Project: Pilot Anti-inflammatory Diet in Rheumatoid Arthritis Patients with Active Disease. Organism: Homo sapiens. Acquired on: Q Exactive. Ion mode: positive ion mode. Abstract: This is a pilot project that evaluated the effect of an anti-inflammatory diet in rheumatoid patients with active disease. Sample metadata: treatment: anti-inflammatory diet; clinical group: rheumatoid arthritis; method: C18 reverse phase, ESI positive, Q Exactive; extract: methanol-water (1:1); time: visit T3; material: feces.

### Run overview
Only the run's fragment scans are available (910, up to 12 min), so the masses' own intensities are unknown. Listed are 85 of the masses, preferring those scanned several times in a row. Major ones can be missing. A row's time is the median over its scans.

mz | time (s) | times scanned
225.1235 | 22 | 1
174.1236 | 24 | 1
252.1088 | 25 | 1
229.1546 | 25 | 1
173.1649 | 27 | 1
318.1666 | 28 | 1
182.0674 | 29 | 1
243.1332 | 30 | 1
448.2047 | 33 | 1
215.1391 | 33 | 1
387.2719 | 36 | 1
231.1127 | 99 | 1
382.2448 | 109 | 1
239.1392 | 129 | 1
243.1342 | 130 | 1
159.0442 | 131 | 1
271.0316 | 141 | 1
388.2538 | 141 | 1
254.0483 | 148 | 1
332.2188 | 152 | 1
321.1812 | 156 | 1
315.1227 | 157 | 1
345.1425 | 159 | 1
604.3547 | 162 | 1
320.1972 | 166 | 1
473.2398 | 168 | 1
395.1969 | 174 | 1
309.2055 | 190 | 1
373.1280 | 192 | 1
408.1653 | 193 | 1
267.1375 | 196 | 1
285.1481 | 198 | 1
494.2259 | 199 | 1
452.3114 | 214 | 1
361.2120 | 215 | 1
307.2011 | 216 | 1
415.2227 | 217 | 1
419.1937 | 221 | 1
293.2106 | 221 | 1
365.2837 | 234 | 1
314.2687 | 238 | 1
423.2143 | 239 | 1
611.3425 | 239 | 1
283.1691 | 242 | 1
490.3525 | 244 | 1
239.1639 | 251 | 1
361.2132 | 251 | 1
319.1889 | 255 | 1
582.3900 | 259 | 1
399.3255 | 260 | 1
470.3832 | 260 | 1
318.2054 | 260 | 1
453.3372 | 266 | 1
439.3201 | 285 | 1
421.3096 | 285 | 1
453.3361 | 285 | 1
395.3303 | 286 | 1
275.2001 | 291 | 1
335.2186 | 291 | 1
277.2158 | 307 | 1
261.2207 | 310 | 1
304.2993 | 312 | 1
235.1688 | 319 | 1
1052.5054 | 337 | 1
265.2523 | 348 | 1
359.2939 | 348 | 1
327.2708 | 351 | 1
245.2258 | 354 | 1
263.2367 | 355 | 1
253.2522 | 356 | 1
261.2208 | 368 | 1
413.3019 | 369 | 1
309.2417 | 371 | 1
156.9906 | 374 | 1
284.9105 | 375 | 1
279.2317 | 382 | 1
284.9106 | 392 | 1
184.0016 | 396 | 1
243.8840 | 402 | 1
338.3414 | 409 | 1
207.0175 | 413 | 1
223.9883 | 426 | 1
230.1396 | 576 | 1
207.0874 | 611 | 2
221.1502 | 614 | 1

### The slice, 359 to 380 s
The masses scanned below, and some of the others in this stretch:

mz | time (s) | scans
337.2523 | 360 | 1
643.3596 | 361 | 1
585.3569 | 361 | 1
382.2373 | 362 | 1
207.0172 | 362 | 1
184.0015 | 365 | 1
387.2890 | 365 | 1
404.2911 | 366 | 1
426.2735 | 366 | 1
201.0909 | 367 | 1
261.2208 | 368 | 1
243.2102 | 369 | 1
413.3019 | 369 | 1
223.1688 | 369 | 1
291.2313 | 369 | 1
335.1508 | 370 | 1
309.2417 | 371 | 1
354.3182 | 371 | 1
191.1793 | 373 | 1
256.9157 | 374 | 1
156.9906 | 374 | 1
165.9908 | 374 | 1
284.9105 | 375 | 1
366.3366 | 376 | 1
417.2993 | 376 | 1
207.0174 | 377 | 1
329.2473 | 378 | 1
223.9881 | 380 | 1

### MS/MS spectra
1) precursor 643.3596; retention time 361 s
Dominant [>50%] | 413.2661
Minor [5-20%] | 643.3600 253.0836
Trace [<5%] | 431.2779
C38H52NaO7+; most likely C38H52O7 as [M+Na]+. No structure assigned. Confidence 0.71.
Peak formulas, by exact mass: 253.0836: C14H14NaO3+ | 413.2661: C24H38NaO4+ | 643.3600: precursor

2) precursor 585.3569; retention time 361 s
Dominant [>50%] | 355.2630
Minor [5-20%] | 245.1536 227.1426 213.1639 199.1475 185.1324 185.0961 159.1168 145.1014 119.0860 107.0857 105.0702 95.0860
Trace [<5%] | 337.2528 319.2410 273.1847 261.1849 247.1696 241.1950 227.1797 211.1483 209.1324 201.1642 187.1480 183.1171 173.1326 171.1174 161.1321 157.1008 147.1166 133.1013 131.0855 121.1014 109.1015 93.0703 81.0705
Ion formula probably C38H49O5+. This ion alone may not settle the call. Confidence 0.64.
Peak formulas, by exact mass: 81.0705: C6H9+ | 95.0860: C7H11+ | 105.0702: C8H9+ | 107.0857: C8H11+ | 119.0860: C9H11+ | 121.1014: C9H13+ | 131.0855: C10H11+ | 133.1013: C10H13+ | 145.1014: C11H13+ | 147.1166: C11H15+ | 157.1008: C12H13+ | 159.1168: C12H15+ | 171.1174: C13H15+ | 185.0961: C13H13O+ | 185.1324: C14H17+ | 199.1475: C15H19+ | 213.1639: C16H21+ | 227.1426: C16H19O+ | 227.1797: C17H23+ | 245.1536: C16H21O2+ | 247.1696: C16H23O2+ | 273.1847: C18H25O2+ | 355.2630: C24H35O2+

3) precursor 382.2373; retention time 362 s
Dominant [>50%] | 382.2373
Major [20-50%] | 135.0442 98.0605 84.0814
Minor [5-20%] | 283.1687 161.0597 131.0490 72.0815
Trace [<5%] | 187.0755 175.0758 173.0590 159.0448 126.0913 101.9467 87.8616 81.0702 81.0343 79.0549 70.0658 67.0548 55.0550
Tentatively O=C(C=CC=CCCCCCCC=Cc1ccc2c(c1)OCO2)N1CCCC1 or a related isomer (C24H31NO3, [M+H]+). Confidence 0.52. Class: Benzodioxoles.
Peak formulas, by exact mass: 55.0550: C4H7+ | 67.0548: C5H7+ | 70.0658: C4H8N+ | 72.0815: C4H10N+ | 79.0549: C6H7+ | 81.0343: C5H5O+ | 81.0702: C6H9+ | 84.0814: C5H10N+ | 98.0605: C5H8NO+ | 126.0913: C7H12NO+ | 131.0490: C9H7O+ | 135.0442: C8H7O2+ | 159.0448: C10H7O2+ | 161.0597: C10H9O2+ | 173.0590: C11H9O2+ | 175.0758: C11H11O2+ | 187.0755: C12H11O2+ | 283.1687: C19H23O2+ loss of C5H9NO | 382.2373: precursor
Structure candidates for C24H31NO3 [M+H]+, most likely first: 19% O=C(C=CC=CCCCCCCC=Cc1ccc2c(c1)OCO2)N1CCCC1 | 4% CC(C)CNC(=O)C=CC=CC=CCCCCC=Cc1ccc2c(c1)OCO2 (in silico) | 77% not listed

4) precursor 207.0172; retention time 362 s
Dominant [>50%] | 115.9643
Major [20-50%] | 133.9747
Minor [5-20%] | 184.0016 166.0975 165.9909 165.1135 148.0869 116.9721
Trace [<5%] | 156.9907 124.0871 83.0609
Formula: undetermined. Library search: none.

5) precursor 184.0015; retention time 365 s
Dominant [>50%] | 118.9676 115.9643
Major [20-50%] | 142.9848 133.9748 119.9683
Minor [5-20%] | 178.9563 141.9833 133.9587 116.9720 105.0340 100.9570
Reads as inorganic or metal-containing ion. Confidence 0.80.

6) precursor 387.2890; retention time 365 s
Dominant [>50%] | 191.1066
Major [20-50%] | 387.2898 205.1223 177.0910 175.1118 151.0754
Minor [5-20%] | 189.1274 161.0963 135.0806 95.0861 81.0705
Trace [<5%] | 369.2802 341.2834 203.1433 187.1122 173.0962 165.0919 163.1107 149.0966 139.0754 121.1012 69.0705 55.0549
Ion formula probably C25H39O3+. Confidence 0.89.
Peak formulas, by exact mass: 81.0705: C6H9+ | 95.0861: C7H11+ | 135.0806: C9H11O+ | 151.0754: C9H11O2+ | 161.0963: C11H13O+ | 175.1118: C12H15O+ | 177.0910: C11H13O2+ | 189.1274: C13H17O+ | 191.1066: C12H15O2+ | 205.1223: C13H17O2+ | 369.2802: C25H37O2+ loss of H2O | 387.2898: precursor

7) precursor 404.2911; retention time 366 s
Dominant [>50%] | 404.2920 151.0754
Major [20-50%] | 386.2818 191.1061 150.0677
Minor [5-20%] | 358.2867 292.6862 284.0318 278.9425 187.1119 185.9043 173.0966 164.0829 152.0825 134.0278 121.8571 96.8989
Mass differences fit H2O to 386.2818, CH2O2 to 358.2867. Tentative formulas, best first: C23H38N3O3+, score 0.81. Top candidate: [M+H]+ of C23H37N3O3. Under C23H38N3O3+: fragments: 386.2818 C23H36N3O2+, 358.2867 C22H36N3O+, 191.1061 C12H15O2+, 187.1119 C13H15O+, 173.0966 C12H13O+, 164.0829 C8H10N3O+, 152.0825 C7H10N3O+, 151.0754 C9H11O2+. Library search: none.

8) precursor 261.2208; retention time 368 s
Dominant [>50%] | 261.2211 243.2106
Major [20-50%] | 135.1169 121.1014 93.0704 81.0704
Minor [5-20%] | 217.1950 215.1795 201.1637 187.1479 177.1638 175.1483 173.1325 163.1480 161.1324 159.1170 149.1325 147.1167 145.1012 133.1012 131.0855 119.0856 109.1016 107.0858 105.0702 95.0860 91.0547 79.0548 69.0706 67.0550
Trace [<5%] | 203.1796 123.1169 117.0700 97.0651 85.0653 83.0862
Ion formula C18H29O+; adduct and structure open. Confidence 1.00.
Peak formulas, by exact mass: 67.0550: C5H7+ | 69.0706: C5H9+ | 79.0548: C6H7+ | 81.0704: C6H9+ | 83.0862: C6H11+ | 85.0653: C5H9O+ | 91.0547: C7H7+ | 93.0704: C7H9+ | 95.0860: C7H11+ | 97.0651: C6H9O+ | 105.0702: C8H9+ | 107.0858: C8H11+ | 109.1016: C8H13+ | 117.0700: C9H9+ | 119.0856: C9H11+ | 121.1014: C9H13+ | 123.1169: C9H15+ | 131.0855: C10H11+ | 133.1012: C10H13+ | 135.1169: C10H15+ | 145.1012: C11H13+ | 147.1167: C11H15+ | 149.1325: C11H17+ | 159.1170: C12H15+ | 161.1324: C12H17+ | 163.1480: C12H19+ loss of C6H10O | 173.1325: C13H17+ loss of C5H12O | 175.1483: C13H19+ loss of C5H10O | 177.1638: C13H21+ loss of C5H8O | 187.1479: C14H19+ loss of C4H10O | 201.1637: C15H21+ loss of C3H8O | 203.1796: C15H23+ loss of C3H6O | 215.1795: C16H23+ loss of C2H6O | 217.1950: C16H25+ loss of C2H4O | 243.2106: C18H27+ loss of H2O | 261.2211: precursor

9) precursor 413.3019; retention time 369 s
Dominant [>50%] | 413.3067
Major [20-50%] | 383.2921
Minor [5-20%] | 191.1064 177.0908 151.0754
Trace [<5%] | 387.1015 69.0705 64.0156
Mass differences fit CH2O to 383.2921. Fragments with one fitting formula: 69.0705 C5H9+. Tentative formulas, best first: C25H42NaO3+, score 0.33. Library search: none.

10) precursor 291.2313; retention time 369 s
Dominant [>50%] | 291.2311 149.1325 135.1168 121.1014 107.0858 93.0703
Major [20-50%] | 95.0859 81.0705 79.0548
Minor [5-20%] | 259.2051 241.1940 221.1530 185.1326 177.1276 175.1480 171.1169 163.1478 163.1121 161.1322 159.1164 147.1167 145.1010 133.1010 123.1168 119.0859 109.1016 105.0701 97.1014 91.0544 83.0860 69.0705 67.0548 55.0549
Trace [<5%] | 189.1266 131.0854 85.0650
Ion formula C19H31O2+; adduct and structure open. Confidence 1.00. Class: Fatty Acyls.
Peak formulas, by exact mass: 55.0549: C4H7+ | 67.0548: C5H7+ | 69.0705: C5H9+ | 79.0548: C6H7+ | 81.0705: C6H9+ | 83.0860: C6H11+ | 85.0650: C5H9O+ | 91.0544: C7H7+ | 93.0703: C7H9+ | 95.0859: C7H11+ | 97.1014: C7H13+ | 105.0701: C8H9+ | 107.0858: C8H11+ | 109.1016: C8H13+ | 119.0859: C9H11+ | 121.1014: C9H13+ | 123.1168: C9H15+ | 131.0854: C10H11+ | 133.1010: C10H13+ | 135.1168: C10H15+ | 145.1010: C11H13+ | 147.1167: C11H15+ | 149.1325: C11H17+ | 159.1164: C12H15+ | 161.1322: C12H17+ | 163.1121: C11H15O+ | 163.1478: C12H19+ | 175.1480: C13H19+ | 177.1276: C12H17O+ | 221.1530: C14H21O2+ loss of C5H10 | 259.2051: C18H27O+ loss of CH4O | 291.2311: precursor

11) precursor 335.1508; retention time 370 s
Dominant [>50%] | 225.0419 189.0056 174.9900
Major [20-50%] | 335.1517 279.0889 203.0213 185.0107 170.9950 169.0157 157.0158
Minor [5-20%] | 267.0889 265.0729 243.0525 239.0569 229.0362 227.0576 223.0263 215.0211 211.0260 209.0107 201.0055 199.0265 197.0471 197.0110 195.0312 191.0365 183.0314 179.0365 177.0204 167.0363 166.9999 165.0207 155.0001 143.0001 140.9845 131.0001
Probably not a sample metabolite as such: nickel adduct ion, NiC16H27N3O+. Confidence 0.84.

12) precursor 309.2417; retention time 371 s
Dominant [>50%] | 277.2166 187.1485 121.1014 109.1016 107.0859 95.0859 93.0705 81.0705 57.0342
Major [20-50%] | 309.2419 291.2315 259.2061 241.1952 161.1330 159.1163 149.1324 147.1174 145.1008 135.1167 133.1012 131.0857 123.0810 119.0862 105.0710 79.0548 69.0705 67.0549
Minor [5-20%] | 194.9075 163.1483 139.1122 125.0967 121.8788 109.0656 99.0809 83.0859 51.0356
Tentatively the lipid FA 18:3;O methyl ester (C19H32O3, [M+H]+). Confidence 0.61.
Peak formulas, by exact mass: 57.0342: C3H5O+ | 67.0549: C5H7+ | 69.0705: C5H9+ | 79.0548: C6H7+ | 81.0705: C6H9+ | 83.0859: C6H11+ | 93.0705: C7H9+ | 95.0859: C7H11+ | 99.0809: C6H11O+ | 107.0859: C8H11+ | 109.0656: C7H9O+ | 109.1016: C8H13+ | 119.0862: C9H11+ | 121.1014: C9H13+ | 123.0810: C8H11O+ | 125.0967: C8H13O+ | 131.0857: C10H11+ | 133.1012: C10H13+ | 135.1167: C10H15+ | 139.1122: C9H15O+ | 145.1008: C11H13+ | 147.1174: C11H15+ | 149.1324: C11H17+ | 159.1163: C12H15+ | 161.1330: C12H17+ | 163.1483: C12H19+ | 241.1952: C18H25+ | 259.2061: C18H27O+ | 277.2166: C18H29O2+ loss of CH4O | 291.2315: C19H31O2+ loss of H2O | 309.2419: precursor

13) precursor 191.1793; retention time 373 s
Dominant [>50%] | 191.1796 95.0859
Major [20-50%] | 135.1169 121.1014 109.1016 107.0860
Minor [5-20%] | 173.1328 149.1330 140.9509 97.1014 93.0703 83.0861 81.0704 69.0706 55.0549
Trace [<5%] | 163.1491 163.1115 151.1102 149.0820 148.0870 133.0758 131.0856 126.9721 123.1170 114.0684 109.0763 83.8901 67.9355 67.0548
Ion formula C14H23+; adduct and structure open. Confidence 1.00.
Peak formulas, by exact mass: 55.0549: C4H7+ | 67.0548: C5H7+ | 69.0706: C5H9+ | 81.0704: C6H9+ | 83.0861: C6H11+ | 93.0703: C7H9+ loss of C7H14 | 95.0859: C7H11+ loss of C7H12 | 97.1014: C7H13+ loss of C7H10 | 107.0860: C8H11+ loss of C6H12 | 109.1016: C8H13+ loss of C6H10 | 121.1014: C9H13+ loss of C5H10 | 123.1170: C9H15+ loss of C5H8 | 135.1169: C10H15+ loss of C4H8 | 149.1330: C11H17+ loss of C3H6 | 163.1491: C12H19+ loss of C2H4 | 191.1796: precursor

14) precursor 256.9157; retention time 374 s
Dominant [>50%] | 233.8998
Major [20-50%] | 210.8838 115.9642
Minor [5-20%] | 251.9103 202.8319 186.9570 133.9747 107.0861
Reads as inorganic or metal-containing ion. Confidence 0.80.

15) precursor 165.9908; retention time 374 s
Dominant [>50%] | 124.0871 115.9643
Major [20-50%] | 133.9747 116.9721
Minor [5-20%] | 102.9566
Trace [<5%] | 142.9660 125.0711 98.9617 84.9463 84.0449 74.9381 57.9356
Reads as inorganic or metal-containing ion. Confidence 0.80.

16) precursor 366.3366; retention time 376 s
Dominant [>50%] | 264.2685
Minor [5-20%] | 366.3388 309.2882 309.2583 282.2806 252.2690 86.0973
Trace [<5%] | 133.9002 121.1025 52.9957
Tentatively the lipid Cer 23:1;O2 (C23H45NO3, [M+H-H2O]+). Confidence 0.59.
Peak formulas, by exact mass: 86.0973: C5H12N+ | 252.2690: C17H34N+ | 264.2685: C18H34N+ | 282.2806: C18H36NO+ loss of C5H8O | 366.3388: precursor

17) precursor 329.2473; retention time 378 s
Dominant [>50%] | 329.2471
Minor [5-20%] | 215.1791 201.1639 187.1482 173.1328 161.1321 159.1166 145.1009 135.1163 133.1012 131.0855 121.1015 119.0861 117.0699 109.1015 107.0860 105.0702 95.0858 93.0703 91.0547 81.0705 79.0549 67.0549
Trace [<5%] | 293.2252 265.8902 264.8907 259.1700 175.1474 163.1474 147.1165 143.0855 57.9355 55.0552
Ion formula C22H33O2+; adduct and structure open. Confidence 1.00.
Peak formulas, by exact mass: 55.0552: C4H7+ | 67.0549: C5H7+ | 79.0549: C6H7+ | 81.0705: C6H9+ | 91.0547: C7H7+ | 93.0703: C7H9+ | 95.0858: C7H11+ | 105.0702: C8H9+ | 107.0860: C8H11+ | 109.1015: C8H13+ | 117.0699: C9H9+ | 119.0861: C9H11+ | 121.1015: C9H13+ | 131.0855: C10H11+ | 133.1012: C10H13+ | 135.1163: C10H15+ | 143.0855: C11H11+ | 145.1009: C11H13+ | 147.1165: C11H15+ | 159.1166: C12H15+ | 161.1321: C12H17+ | 163.1474: C12H19+ | 173.1328: C13H17+ | 175.1474: C13H19+ | 187.1482: C14H19+ | 201.1639: C15H21+ | 215.1791: C16H23+ | 259.1700: C17H23O2+ loss of C5H10 | 329.2471: precursor

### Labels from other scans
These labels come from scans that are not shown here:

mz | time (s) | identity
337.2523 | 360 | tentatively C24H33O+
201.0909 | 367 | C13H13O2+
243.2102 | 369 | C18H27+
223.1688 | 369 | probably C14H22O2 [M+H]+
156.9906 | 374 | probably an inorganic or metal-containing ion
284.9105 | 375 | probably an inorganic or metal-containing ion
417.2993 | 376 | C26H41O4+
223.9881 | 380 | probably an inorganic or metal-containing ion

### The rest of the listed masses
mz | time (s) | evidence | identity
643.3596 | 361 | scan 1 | probably C38H52O7 [M+Na]+
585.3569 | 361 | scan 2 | tentatively C38H49O5+
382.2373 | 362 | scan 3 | tentatively O=C(C=CC=CCCCCCCC=Cc1ccc2c(c1)OCO2)N1CCCC1 or an isomer, C24H31NO3 [M+H]+
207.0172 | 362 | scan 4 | not assigned
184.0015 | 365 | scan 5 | probably an inorganic or metal-containing ion
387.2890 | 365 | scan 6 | tentatively C25H39O3+
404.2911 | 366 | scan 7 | not assigned
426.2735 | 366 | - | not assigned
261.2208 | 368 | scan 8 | C18H29O+
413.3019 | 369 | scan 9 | not assigned
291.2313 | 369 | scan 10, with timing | probably [M+H-H2O]+ of the molecule that gives 309.2417 (tentatively FA 18:3;O methyl ester)
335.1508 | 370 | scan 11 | probably a nickel adduct ion
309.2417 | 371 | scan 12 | tentatively FA 18:3;O methyl ester, C19H32O3 [M+H]+
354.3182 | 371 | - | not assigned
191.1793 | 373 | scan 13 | C14H23+
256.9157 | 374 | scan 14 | probably an inorganic or metal-containing ion
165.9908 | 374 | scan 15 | probably an inorganic or metal-containing ion
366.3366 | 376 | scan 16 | tentatively Cer 23:1;O2, C23H45NO3 [M+H-H2O]+
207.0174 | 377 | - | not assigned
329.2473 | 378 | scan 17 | C22H33O2+

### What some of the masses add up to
- At 371 s, 2 masses probably come from one molecule, tentatively FA 18:3;O methyl ester (C19H32O3): 309.2417 [M+H]+ and 291.2313 [M+H-H2O]+.